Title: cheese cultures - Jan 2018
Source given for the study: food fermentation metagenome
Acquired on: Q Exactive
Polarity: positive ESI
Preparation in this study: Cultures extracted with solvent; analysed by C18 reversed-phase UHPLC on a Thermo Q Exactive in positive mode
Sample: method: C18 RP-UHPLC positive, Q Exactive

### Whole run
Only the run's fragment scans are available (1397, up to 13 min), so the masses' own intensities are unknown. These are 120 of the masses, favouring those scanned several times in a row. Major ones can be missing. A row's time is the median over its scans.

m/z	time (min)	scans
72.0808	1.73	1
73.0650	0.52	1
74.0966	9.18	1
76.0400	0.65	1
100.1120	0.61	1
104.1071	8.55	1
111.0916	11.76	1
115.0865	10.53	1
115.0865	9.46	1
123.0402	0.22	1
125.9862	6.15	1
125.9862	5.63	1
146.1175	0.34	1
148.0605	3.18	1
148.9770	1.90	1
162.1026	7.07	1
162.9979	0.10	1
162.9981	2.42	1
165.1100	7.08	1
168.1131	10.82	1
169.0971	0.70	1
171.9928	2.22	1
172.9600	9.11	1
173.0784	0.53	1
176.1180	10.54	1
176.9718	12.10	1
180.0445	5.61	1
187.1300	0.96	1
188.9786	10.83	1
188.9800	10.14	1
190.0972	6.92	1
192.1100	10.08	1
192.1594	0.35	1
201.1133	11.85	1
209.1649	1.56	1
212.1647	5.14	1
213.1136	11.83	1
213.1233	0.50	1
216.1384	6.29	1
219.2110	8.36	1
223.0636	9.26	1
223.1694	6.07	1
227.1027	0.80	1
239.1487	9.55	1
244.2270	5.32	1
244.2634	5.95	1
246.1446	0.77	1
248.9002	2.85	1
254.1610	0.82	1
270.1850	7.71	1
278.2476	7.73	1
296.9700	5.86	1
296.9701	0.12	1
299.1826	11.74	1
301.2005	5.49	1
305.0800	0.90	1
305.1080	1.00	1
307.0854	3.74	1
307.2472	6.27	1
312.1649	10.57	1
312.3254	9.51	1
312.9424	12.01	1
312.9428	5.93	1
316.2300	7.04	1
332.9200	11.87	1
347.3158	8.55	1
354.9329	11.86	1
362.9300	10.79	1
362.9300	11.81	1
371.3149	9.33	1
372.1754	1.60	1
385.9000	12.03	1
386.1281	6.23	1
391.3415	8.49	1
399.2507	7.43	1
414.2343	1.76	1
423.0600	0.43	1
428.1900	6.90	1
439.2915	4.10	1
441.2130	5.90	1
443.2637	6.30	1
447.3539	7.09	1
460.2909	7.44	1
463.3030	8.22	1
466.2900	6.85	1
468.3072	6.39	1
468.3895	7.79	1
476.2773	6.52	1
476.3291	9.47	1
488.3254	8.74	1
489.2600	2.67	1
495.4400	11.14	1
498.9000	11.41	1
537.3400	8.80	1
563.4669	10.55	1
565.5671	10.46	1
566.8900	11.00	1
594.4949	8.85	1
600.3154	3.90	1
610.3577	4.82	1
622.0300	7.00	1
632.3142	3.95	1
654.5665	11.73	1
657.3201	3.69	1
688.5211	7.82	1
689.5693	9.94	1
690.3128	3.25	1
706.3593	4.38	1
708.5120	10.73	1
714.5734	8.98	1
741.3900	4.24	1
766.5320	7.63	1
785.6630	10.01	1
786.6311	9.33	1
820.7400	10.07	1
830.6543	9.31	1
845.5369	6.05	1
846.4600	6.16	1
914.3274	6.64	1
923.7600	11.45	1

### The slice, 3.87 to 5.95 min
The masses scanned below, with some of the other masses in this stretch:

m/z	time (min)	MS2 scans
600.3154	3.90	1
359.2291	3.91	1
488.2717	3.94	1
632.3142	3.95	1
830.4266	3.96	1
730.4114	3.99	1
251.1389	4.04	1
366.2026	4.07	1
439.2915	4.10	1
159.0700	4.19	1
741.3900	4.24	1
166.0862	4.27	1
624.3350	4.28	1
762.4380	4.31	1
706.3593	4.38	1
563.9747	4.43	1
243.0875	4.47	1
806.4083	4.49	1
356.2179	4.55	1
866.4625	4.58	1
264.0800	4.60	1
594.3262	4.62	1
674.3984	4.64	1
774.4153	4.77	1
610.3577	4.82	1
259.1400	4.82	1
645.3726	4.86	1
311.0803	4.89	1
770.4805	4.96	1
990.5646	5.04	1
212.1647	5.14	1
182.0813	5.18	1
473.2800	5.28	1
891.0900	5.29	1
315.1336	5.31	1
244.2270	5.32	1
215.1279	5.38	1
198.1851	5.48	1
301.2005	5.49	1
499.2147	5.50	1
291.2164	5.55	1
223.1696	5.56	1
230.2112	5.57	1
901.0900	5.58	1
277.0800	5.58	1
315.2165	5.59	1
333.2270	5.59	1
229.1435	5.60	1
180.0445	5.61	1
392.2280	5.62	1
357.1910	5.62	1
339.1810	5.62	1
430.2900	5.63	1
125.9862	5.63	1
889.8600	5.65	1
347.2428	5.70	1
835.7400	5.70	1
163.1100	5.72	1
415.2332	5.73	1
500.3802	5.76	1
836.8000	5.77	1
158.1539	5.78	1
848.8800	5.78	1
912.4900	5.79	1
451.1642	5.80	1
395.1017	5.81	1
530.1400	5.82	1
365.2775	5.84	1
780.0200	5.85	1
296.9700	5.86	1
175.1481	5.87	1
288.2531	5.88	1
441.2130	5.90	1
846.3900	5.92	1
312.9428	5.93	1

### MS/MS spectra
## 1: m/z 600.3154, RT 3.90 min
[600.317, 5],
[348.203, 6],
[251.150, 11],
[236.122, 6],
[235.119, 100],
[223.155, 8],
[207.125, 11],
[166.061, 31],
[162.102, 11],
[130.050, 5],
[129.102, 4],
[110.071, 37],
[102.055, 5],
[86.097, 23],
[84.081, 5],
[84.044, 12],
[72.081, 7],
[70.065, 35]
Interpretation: Small ions: 162.102 C9H12N3+, 130.050 C5H8NO3+, 110.071 C5H8N3+, 102.055 C4H8NO2+, 86.097 C5H12N+, 84.081 C5H10N+, 84.044 C4H6NO+, 72.081 C4H10N+, 70.065 C4H8N+. Commonly read as 110.071 (histidine immonium), 86.097 (leucine or isoleucine immonium), 70.065 (proline immonium), though other structures fit.

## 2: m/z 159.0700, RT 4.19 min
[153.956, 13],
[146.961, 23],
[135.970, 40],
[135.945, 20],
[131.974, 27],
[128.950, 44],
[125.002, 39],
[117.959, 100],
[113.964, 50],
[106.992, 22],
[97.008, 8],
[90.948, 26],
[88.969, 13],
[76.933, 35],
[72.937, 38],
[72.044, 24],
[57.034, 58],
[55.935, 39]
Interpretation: Unknown.

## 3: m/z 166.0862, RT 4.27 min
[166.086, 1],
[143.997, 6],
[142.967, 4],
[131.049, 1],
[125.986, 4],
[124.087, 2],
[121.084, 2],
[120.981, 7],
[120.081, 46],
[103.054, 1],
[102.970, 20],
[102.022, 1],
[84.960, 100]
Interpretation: Composition C9H12NO2+; not identified further. Some main peaks are unassigned, so the spectrum may be mixed.

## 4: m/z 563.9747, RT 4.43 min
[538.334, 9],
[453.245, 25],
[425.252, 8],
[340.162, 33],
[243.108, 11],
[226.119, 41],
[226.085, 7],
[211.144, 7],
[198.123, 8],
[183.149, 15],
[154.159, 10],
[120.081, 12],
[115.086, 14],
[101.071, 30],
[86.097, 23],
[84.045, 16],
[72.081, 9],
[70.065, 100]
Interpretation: Small ions: 154.159 C10H20N+, 120.081 C8H10N+, 115.086 C5H11N2O+, 101.071 C4H9N2O+, 86.097 C5H12N+, 84.045 C4H6NO+, 72.081 C4H10N+, 70.065 C4H8N+. Commonly read as 86.097 (leucine or isoleucine immonium), 84.045 (glutamate or glutamine fragment), 70.065 (proline immonium), though other structures fit.

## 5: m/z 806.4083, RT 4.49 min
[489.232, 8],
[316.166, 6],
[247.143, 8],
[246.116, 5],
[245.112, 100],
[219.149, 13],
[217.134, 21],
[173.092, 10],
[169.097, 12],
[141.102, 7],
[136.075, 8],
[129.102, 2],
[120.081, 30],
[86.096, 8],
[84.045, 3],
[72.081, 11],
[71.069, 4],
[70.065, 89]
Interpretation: Likely CC(NC(=O)C(NC(=O)C(N)Cc1ccccc1)C(C)C)C(=O)N1CCCC1C(=O)NC(Cc1ccccc1)C(=O)N1CCCC1C(=O)NC(CCC(=O)O)C(=O)O or a close isomer (C41H55N7O10, [M+H]+). Confidence 0.74.
Peak formulas, by exact mass: 316.166 C17H22N3O3+; 247.143 C14H19N2O2+; 245.112 C8H15N5O4+•; 219.149 C13H19N2O+; 217.134 C13H17N2O+; 173.092 C7H13N2O3+; 169.097 C8H13N2O2+; 141.102 C7H13N2O+; 136.075 C8H10NO+; 120.081 C8H10N+; 86.096 C5H12N+; 72.081 C4H10N+; 70.065 C4H8N+

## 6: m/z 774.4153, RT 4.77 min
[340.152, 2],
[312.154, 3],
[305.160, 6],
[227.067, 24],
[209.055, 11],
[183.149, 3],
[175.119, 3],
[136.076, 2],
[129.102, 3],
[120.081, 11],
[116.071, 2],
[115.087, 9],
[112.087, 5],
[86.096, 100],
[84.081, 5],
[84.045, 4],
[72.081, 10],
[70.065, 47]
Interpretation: Ion formula probably C36H56N9O10+. Confidence 0.74.
Peak formulas, by exact mass: 227.067 C9H11N2O5+; 209.055 C9H9N2O4+; 120.081 C8H10N+; 115.087 C5H11N2O+; 112.087 C5H10N3+; 86.096 C5H12N+; 84.081 C5H10N+; 72.081 C4H10N+; 70.065 C4H8N+

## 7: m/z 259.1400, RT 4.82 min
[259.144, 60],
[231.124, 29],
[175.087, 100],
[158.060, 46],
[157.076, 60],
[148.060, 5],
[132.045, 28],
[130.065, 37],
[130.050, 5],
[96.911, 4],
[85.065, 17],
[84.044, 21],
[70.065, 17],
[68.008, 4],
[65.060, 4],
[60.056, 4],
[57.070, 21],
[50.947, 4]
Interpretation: Small ions: 130.050 C5H8NO3+, 85.065 C5H9O+, 84.044 C4H6NO+, 70.065 C4H8N+, 57.070 C4H9+. Commonly read as 84.044 (glutamate or glutamine fragment), 70.065 (proline immonium), though other structures fit.

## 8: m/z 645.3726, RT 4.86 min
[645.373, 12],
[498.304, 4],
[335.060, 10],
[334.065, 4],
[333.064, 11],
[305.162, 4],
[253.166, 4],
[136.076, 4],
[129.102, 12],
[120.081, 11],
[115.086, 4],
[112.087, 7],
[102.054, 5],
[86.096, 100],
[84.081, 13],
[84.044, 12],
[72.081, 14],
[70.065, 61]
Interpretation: Small ions: 129.102 C6H13N2O+, 120.081 C8H10N+, 112.087 C5H10N3+, 86.096 C5H12N+, 84.081 C5H10N+, 84.044 C4H6NO+, 72.081 C4H10N+, 70.065 C4H8N+. Commonly read as 86.096 (leucine or isoleucine immonium), 70.065 (proline immonium), though other structures fit.

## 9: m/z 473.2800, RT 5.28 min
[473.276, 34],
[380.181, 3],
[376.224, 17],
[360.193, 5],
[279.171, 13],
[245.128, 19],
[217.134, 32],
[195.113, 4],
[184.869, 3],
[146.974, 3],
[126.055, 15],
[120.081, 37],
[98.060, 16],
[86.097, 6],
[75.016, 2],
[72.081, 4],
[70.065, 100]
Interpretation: Candidate ion formulas, none certain: C30H37N2O3+, score 0.68. The first would be C30H36N2O3 as [M+H]+. Assuming C30H37N2O3+: assigned ions: 279.171 C15H23N2O3+, 245.128 C14H17N2O2+, 217.134 C13H17N2O+, 126.055 C6H8NO2+, 120.081 C8H10N+, 98.060 C5H8NO+, 86.097 C5H12N+, 72.081 C4H10N+, 70.065 C4H8N+.

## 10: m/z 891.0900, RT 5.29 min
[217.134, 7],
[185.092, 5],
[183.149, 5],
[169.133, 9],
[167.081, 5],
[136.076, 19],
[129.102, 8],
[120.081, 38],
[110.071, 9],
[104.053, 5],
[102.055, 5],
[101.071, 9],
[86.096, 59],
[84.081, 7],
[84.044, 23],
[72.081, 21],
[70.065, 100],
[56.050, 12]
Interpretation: Small ions: 169.133 C9H17N2O+, 167.081 C8H11N2O2+, 136.076 C8H10NO+, 129.102 C6H13N2O+, 120.081 C8H10N+, 110.071 C5H8N3+, 101.071 C4H9N2O+, 86.096 C5H12N+, 84.081 C5H10N+, 84.044 C4H6NO+, 72.081 C4H10N+, 70.065 C4H8N+, 56.050 C3H6N+. Commonly read as 136.076 (tyrosine immonium), 120.081 (phenylalanine immonium), 86.096 (leucine or isoleucine immonium), though other structures fit.

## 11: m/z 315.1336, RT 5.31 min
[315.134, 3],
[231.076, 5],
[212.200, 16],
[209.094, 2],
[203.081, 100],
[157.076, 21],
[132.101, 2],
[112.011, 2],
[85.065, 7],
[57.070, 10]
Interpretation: Likely formula C17H18N2O4 ([M+H]+, ion C17H19N2O4+). Confidence 0.70.
Peak formulas, by exact mass: 315.134 C17H19N2O4+ precursor; 231.076 C12H11N2O3+ loss of C5H8O; 203.081 C11H11N2O2+; 157.076 C10H9N2+; 85.065 C5H9O+; 57.070 C4H9+

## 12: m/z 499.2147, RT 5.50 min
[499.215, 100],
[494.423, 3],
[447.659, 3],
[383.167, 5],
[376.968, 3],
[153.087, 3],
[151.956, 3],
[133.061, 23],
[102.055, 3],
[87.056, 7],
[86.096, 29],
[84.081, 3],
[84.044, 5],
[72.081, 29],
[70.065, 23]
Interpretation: Small ions: 102.055 C4H8NO2+, 87.056 C3H7N2O+, 86.096 C5H12N+, 84.081 C5H10N+, 84.044 C4H6NO+, 72.081 C4H10N+, 70.065 C4H8N+. Commonly read as 86.096 (leucine or isoleucine immonium), 84.044 (glutamate or glutamine fragment), 70.065 (proline immonium), though other structures fit. Candidate ion formulas, none certain: C20H31N6O9+, score 0.12.

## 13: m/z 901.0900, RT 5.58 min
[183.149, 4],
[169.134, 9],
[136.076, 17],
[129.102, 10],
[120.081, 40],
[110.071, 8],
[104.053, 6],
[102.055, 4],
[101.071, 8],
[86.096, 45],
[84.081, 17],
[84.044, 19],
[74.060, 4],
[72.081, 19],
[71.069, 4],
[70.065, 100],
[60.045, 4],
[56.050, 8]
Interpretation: Small ions: 169.134 C9H17N2O+, 136.076 C8H10NO+, 129.102 C6H13N2O+, 120.081 C8H10N+, 110.071 C5H8N3+, 101.071 C4H9N2O+, 86.096 C5H12N+, 84.081 C5H10N+, 84.044 C4H6NO+, 72.081 C4H10N+, 70.065 C4H8N+, 56.050 C3H6N+. Commonly read as 136.076 (tyrosine immonium), 120.081 (phenylalanine immonium), 86.096 (leucine or isoleucine immonium), though other structures fit.

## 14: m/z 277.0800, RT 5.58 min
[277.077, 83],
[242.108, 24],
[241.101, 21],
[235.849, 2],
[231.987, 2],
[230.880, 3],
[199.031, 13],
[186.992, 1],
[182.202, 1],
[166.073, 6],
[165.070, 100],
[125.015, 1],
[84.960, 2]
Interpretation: Ion formula probably C19H14Cl+. Confidence 0.79.
Peak formulas, by exact mass: 277.077 C19H14Cl+ precursor; 242.108 C19H14+•; 241.101 C19H13+ loss of HCl; 199.031 C13H8Cl+ loss of C6H6; 165.070 C13H9+

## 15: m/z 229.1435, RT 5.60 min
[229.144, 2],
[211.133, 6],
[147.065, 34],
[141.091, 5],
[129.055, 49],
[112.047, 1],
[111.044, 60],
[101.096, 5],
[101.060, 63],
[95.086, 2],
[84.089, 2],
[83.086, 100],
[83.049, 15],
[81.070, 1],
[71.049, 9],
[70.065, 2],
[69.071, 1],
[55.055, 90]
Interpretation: Composition C12H21O4+; not identified further. Confidence 1.00.
Peak formulas, by exact mass: 229.144 C12H21O4+ precursor; 211.133 C12H19O3+ loss of H2O; 147.065 C6H11O4+ loss of C6H10; 141.091 C8H13O2+ loss of C4H8O2; 129.055 C6H9O3+; 111.044 C6H7O2+; 101.096 C6H13O+; 101.060 C5H9O2+; 83.086 C6H11+; 83.049 C5H7O+; 71.049 C4H7O+; 55.055 C4H7+

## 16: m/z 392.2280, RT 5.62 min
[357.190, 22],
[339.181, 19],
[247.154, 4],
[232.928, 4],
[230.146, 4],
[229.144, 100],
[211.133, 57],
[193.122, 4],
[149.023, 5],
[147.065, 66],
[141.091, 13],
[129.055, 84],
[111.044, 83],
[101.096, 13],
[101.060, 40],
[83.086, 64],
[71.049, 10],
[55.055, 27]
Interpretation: Likely formula C18H30O8 ([M+NH4]+, ion C18H34NO8+). Confidence 0.98.
Peak formulas, by exact mass: 357.190 C18H29O7+ loss of H2O + NH3; 339.181 C18H27O6+ loss of 2 H2O + NH3; 229.144 C12H21O4+; 211.133 C12H19O3+; 193.122 C12H17O2+; 149.023 C8H5O3+; 147.065 C6H11O4+; 141.091 C8H13O2+; 129.055 C6H9O3+; 111.044 C6H7O2+; 101.096 C6H13O+; 101.060 C5H9O2+; 83.086 C6H11+; 71.049 C4H7O+; 55.055 C4H7+
Chance of each structure for C18H30O8 [M+NH4]+: 6-[6-(5-carboxypentanoyloxy)hexoxy]-6-oxohexanoic acid, O=C(O)CCCCC(=O)OCCCCCCOC(=O)CCCCC(=O)O (0.16); 6-[4-(5-carboxypentanoyloxy)hexoxy]-6-oxohexanoic acid, CCC(CCCOC(=O)CCCCC(=O)O)OC(=O)CCCCC(=O)O (0.04); CC(CCCOC(=O)CCCCC(=O)O)COC(=O)CCCCC(=O)O (0.04); 6-[5-(5-carboxypentanoyloxy)hexoxy]-6-oxohexanoic acid, CC(CCCCOC(=O)CCCCC(=O)O)OC(=O)CCCCC(=O)O (0.04); CC(CCOC(=O)CCCCC(=O)O)CCOC(=O)CCCCC(=O)O (0.03); something else (0.69)

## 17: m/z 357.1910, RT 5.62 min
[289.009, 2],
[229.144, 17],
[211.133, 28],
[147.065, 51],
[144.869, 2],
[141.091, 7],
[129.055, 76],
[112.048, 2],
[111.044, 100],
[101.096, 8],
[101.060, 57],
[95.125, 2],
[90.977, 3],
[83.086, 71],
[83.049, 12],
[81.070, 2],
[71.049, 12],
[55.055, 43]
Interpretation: Appears at about the same time as scan 16, and the two masses fit one molecule, C18H30O8, as [M+NH4]+ there and [M+H-H2O]+ here. So this ion is probably C18H29O7+.
Peak formulas, by exact mass: 229.144 C12H21O4+; 211.133 C12H19O3+; 147.065 C6H11O4+; 141.091 C8H13O2+; 129.055 C6H9O3+; 111.044 C6H7O2+; 101.096 C6H13O+; 101.060 C5H9O2+; 83.086 C6H11+; 83.049 C5H7O+; 71.049 C4H7O+; 55.055 C4H7+

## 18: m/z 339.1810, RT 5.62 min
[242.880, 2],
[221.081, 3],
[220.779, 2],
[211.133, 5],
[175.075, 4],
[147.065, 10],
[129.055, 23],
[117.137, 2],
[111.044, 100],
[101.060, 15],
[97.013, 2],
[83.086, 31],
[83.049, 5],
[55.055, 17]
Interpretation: Appears at about the same time as scan 16, and the two masses fit one molecule, C18H30O8, as [M+NH4]+ there and [M+H-2H2O]+ here. That would make the ion C18H27O6+.
Peak formulas, by exact mass: 211.133 C12H19O3+; 175.075 C11H11O2+; 147.065 C6H11O4+; 129.055 C6H9O3+; 111.044 C6H7O2+; 101.060 C5H9O2+; 83.086 C6H11+; 83.049 C5H7O+; 55.055 C4H7+

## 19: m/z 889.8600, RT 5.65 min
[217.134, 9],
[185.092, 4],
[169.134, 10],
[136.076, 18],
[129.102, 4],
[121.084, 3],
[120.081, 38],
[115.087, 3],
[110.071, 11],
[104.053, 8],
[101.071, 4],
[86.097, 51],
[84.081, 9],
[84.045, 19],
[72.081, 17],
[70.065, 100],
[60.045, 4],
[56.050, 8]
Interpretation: Small ions: 169.134 C9H17N2O+, 136.076 C8H10NO+, 120.081 C8H10N+, 110.071 C5H8N3+, 86.097 C5H12N+, 84.081 C5H10N+, 84.045 C4H6NO+, 72.081 C4H10N+, 70.065 C4H8N+, 56.050 C3H6N+. Commonly read as 136.076 (tyrosine immonium), 120.081 (phenylalanine immonium), 86.097 (leucine or isoleucine immonium), though other structures fit.

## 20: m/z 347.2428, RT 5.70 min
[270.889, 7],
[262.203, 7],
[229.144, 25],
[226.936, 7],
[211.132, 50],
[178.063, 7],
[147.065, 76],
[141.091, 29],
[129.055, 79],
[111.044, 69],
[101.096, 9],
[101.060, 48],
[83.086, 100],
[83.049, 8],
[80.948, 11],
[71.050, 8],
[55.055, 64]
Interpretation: Likely formula C18H34O6 ([M+H]+, ion C18H35O6+). Confidence 0.99.
Peak formulas, by exact mass: 229.144 C12H21O4+; 147.065 C6H11O4+; 141.091 C8H13O2+; 129.055 C6H9O3+; 111.044 C6H7O2+; 101.096 C6H13O+; 101.060 C5H9O2+; 83.086 C6H11+; 83.049 C5H7O+; 71.050 C4H7O+; 55.055 C4H7+
Chance of each structure for C18H34O6 [M+H]+: bis(3-hydroxyhexyl) hexanedioate, CCCC(O)CCOC(=O)CCCCC(=O)OCCC(O)CCC (0.29); bis(4-hydroxyhexyl) hexanedioate, CCC(O)CCCOC(=O)CCCCC(=O)OCCCC(O)CC (0.14); bis(6-hydroxyhexyl) hexanedioate, O=C(CCCCC(=O)OCCCCCCO)OCCCCCCO (0.05); bis(5-hydroxyhexyl) hexanedioate, CC(O)CCCCOC(=O)CCCCC(=O)OCCCCC(C)O (0.04); bis(5-hydroxy-3-methylpentyl) hexanedioate, CC(CCO)CCOC(=O)CCCCC(=O)OCCC(C)CCO (0.03); something else (0.45)

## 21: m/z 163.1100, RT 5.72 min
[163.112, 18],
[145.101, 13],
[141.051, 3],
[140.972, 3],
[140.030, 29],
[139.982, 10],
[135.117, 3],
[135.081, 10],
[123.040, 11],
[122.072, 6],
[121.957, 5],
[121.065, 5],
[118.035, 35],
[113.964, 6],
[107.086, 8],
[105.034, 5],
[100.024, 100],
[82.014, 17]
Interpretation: Small ions: 145.101 C11H13+, 122.072 C6H8N3+, 121.065 C8H9O+, 107.086 C8H11+.

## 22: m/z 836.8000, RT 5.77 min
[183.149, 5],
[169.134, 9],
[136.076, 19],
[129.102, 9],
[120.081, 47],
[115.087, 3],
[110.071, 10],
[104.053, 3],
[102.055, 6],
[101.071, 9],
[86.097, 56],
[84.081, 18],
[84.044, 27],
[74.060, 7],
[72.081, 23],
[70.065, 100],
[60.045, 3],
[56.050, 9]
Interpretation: Small ions: 169.134 C9H17N2O+, 136.076 C8H10NO+, 129.102 C6H13N2O+, 120.081 C8H10N+, 110.071 C5H8N3+, 102.055 C4H8NO2+, 101.071 C4H9N2O+, 86.097 C5H12N+, 84.081 C5H10N+, 84.044 C4H6NO+, 74.060 C3H8NO+, 72.081 C4H10N+, 70.065 C4H8N+, 56.050 C3H6N+. Commonly read as 136.076 (tyrosine immonium), 120.081 (phenylalanine immonium), 86.097 (leucine or isoleucine immonium), though other structures fit.

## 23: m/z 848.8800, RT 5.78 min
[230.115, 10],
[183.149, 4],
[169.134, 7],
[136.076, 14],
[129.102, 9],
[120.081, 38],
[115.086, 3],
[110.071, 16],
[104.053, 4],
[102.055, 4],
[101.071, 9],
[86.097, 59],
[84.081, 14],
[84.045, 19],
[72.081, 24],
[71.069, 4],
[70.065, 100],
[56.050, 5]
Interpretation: Small ions: 169.134 C9H17N2O+, 136.076 C8H10NO+, 129.102 C6H13N2O+, 120.081 C8H10N+, 110.071 C5H8N3+, 101.071 C4H9N2O+, 86.097 C5H12N+, 84.081 C5H10N+, 84.045 C4H6NO+, 72.081 C4H10N+, 70.065 C4H8N+. Commonly read as 120.081 (phenylalanine immonium), 110.071 (histidine immonium), 86.097 (leucine or isoleucine immonium), though other structures fit.

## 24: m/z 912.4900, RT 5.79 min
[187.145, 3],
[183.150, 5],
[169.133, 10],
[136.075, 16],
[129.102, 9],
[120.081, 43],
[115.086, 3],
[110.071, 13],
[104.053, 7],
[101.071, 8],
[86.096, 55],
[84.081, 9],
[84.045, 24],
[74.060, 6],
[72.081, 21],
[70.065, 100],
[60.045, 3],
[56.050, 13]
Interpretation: Small ions: 169.133 C9H17N2O+, 136.075 C8H10NO+, 129.102 C6H13N2O+, 120.081 C8H10N+, 110.071 C5H8N3+, 101.071 C4H9N2O+, 86.096 C5H12N+, 84.081 C5H10N+, 84.045 C4H6NO+, 74.060 C3H8NO+, 72.081 C4H10N+, 70.065 C4H8N+, 56.050 C3H6N+. Commonly read as 136.075 (tyrosine immonium), 120.081 (phenylalanine immonium), 86.096 (leucine or isoleucine immonium), though other structures fit.

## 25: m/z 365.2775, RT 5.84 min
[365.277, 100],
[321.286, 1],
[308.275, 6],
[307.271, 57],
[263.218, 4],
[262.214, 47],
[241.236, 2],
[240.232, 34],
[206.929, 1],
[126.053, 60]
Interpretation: Lauramidopropyl betaine, CCCCCCCCCCCC(=O)NCCC[N+](C)(C)CC(=O)[O-] or a close isomer (C19H38N2O3, [M+Na]+). Confidence 0.94.
Peak formulas, by exact mass: 365.277 C19H38N2NaO3+ precursor; 307.271 C17H36N2NaO+ loss of C2H2O2; 262.214 C15H29NNaO+; 240.232 C15H30NO+; 126.053 C4H9NNaO2+

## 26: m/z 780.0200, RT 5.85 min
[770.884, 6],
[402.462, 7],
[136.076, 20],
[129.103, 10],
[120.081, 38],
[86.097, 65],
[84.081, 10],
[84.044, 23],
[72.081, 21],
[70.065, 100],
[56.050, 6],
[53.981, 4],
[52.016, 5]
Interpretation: Small ions: 136.076 C8H10NO+, 129.103 C6H13N2O+, 120.081 C8H10N+, 86.097 C5H12N+, 84.081 C5H10N+, 84.044 C4H6NO+, 72.081 C4H10N+, 70.065 C4H8N+, 56.050 C3H6N+. Commonly read as 136.076 (tyrosine immonium), 120.081 (phenylalanine immonium), 86.097 (leucine or isoleucine immonium), though other structures fit.

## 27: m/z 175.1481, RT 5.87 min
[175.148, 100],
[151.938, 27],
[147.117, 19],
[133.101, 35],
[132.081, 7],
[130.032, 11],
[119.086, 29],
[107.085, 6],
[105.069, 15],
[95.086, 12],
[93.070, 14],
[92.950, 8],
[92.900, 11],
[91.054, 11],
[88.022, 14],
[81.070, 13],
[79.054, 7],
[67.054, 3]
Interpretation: Composition C13H19+; not identified further. Confidence 1.00.
Peak formulas, by exact mass: 175.148 C13H19+ precursor; 147.117 C11H15+ loss of C2H4; 133.101 C10H13+ loss of C3H6; 119.086 C9H11+ loss of C4H8; 107.085 C8H11+ loss of C5H8; 105.069 C8H9+ loss of C5H10; 95.086 C7H11+ loss of C6H8; 93.070 C7H9+ loss of C6H10; 91.054 C7H7+ loss of C6H12; 81.070 C6H9+ loss of C7H10; 79.054 C6H7+ loss of C7H12; 67.054 C5H7+

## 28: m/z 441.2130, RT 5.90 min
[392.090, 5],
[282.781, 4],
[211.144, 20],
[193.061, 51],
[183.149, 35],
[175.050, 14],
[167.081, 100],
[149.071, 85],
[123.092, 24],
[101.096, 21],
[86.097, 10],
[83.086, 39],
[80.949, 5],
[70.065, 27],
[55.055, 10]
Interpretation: Ion formula probably C23H29N4O5+. Confidence 0.75.
Peak formulas, by exact mass: 211.144 C11H19N2O2+; 193.061 C9H9N2O3+; 183.149 C10H19N2O+; 175.050 C9H7N2O2+; 167.081 C8H11N2O2+; 149.071 C8H9N2O+; 123.092 C7H11N2+; 101.096 C6H13O+; 86.097 C5H12N+; 83.086 C6H11+; 70.065 C4H8N+; 55.055 C4H7+

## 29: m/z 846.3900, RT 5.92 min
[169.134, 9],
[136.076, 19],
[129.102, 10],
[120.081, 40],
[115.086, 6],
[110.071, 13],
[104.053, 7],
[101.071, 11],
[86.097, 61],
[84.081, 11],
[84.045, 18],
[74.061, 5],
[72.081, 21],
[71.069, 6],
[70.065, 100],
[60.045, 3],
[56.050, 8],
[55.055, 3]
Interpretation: Small ions: 169.134 C9H17N2O+, 136.076 C8H10NO+, 129.102 C6H13N2O+, 120.081 C8H10N+, 115.086 C5H11N2O+, 110.071 C5H8N3+, 101.071 C4H9N2O+, 86.097 C5H12N+, 84.081 C5H10N+, 84.045 C4H6NO+, 74.061 C3H8NO+, 72.081 C4H10N+, 70.065 C4H8N+, 56.050 C3H6N+. Commonly read as 136.076 (tyrosine immonium), 120.081 (phenylalanine immonium), 86.097 (leucine or isoleucine immonium), though other structures fit.

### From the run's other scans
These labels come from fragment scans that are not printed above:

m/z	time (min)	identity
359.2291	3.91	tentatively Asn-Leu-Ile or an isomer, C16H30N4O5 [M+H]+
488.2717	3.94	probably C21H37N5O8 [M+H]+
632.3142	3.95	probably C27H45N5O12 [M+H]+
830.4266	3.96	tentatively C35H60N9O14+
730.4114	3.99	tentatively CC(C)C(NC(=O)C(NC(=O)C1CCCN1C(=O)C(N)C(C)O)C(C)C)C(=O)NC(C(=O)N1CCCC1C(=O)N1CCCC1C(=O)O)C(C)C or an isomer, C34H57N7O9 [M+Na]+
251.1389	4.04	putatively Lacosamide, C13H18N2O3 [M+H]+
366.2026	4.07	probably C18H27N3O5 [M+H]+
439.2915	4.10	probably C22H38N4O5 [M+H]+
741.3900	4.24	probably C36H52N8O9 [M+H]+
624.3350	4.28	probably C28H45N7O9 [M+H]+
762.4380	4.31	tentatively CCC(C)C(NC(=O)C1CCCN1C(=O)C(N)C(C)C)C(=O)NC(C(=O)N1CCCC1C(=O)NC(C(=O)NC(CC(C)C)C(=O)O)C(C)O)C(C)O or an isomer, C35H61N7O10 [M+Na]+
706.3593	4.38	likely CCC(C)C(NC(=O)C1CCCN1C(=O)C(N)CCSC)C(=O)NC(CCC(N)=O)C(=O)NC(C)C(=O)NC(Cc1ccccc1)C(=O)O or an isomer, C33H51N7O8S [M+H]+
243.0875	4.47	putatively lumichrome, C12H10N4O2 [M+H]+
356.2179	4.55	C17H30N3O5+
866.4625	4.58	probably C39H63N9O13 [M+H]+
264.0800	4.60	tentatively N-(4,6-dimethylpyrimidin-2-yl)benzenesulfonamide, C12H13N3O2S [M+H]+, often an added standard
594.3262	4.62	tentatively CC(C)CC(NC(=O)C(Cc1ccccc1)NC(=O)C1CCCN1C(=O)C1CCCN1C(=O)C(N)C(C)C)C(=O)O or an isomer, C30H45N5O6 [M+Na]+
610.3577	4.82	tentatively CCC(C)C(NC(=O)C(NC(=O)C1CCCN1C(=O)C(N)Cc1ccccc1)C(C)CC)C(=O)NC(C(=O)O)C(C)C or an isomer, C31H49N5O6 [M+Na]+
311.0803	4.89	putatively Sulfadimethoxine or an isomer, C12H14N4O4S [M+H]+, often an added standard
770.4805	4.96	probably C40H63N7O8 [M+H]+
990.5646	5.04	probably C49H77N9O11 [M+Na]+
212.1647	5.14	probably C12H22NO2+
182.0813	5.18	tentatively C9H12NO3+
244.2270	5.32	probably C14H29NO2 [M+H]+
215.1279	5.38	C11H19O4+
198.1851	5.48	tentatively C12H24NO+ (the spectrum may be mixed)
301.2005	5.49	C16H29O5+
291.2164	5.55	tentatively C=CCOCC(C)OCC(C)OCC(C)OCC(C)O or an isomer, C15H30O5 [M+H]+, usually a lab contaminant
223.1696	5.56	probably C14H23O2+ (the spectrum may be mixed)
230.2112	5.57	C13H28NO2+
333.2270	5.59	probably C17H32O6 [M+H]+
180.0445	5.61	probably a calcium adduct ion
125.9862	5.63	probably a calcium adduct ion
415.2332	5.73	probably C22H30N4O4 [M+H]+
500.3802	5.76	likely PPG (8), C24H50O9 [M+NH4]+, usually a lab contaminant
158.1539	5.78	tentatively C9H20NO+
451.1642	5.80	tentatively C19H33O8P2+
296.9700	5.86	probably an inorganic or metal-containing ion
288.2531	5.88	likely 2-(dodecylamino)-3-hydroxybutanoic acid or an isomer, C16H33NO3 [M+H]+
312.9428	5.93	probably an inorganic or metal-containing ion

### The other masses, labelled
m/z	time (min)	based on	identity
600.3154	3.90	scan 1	unknown
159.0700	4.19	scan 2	unknown
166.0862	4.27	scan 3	probably C9H12NO2+ (the spectrum may be mixed)
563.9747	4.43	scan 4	unknown
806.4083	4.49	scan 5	likely CC(NC(=O)C(NC(=O)C(N)Cc1ccccc1)C(C)C)C(=O)N1CCCC1C(=O)NC(Cc1ccccc1)C(=O)N1CCCC1C(=O)NC(CCC(=O)O)C(=O)O or an isomer, C41H55N7O10 [M+H]+
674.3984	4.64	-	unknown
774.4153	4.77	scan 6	tentatively C36H56N9O10+
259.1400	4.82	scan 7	unknown
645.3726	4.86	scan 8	unknown
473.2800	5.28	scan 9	unknown
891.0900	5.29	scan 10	unknown
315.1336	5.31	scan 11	probably C17H18N2O4 [M+H]+
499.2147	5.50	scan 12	unknown
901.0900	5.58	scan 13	unknown
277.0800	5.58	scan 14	tentatively C19H14Cl+
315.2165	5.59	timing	probably [M+H-H2O]+ of the molecule that gives 333.2270 (C17H32O6)
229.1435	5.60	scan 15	C12H21O4+
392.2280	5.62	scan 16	probably C18H30O8 [M+NH4]+
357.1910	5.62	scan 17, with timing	probably [M+H-H2O]+ of the molecule that gives 392.2280 (C18H30O8)
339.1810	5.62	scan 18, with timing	probably [M+H-2H2O]+ of the molecule that gives 392.2280 (C18H30O8)
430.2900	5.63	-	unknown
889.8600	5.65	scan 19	unknown
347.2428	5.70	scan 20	probably C18H34O6 [M+H]+
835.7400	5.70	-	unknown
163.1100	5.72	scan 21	unknown
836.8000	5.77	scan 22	unknown
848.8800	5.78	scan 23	unknown
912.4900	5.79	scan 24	unknown
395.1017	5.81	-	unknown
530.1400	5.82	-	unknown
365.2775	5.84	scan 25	Lauramidopropyl betaine or an isomer, C19H38N2O3 [M+Na]+, usually a lab contaminant
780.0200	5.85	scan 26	unknown
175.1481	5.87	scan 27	C13H19+
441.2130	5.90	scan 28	tentatively C23H29N4O5+
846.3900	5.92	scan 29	unknown

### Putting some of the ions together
- At 5.59 min, 2 masses probably come from one molecule, C17H32O6: 333.2270 [M+H]+ and 315.2165 [M+H-H2O]+.
- At 5.62 min, 3 masses probably come from one molecule, C18H30O8: 392.2280 [M+NH4]+, 357.1910 [M+H-H2O]+ and 339.1810 [M+H-2H2O]+.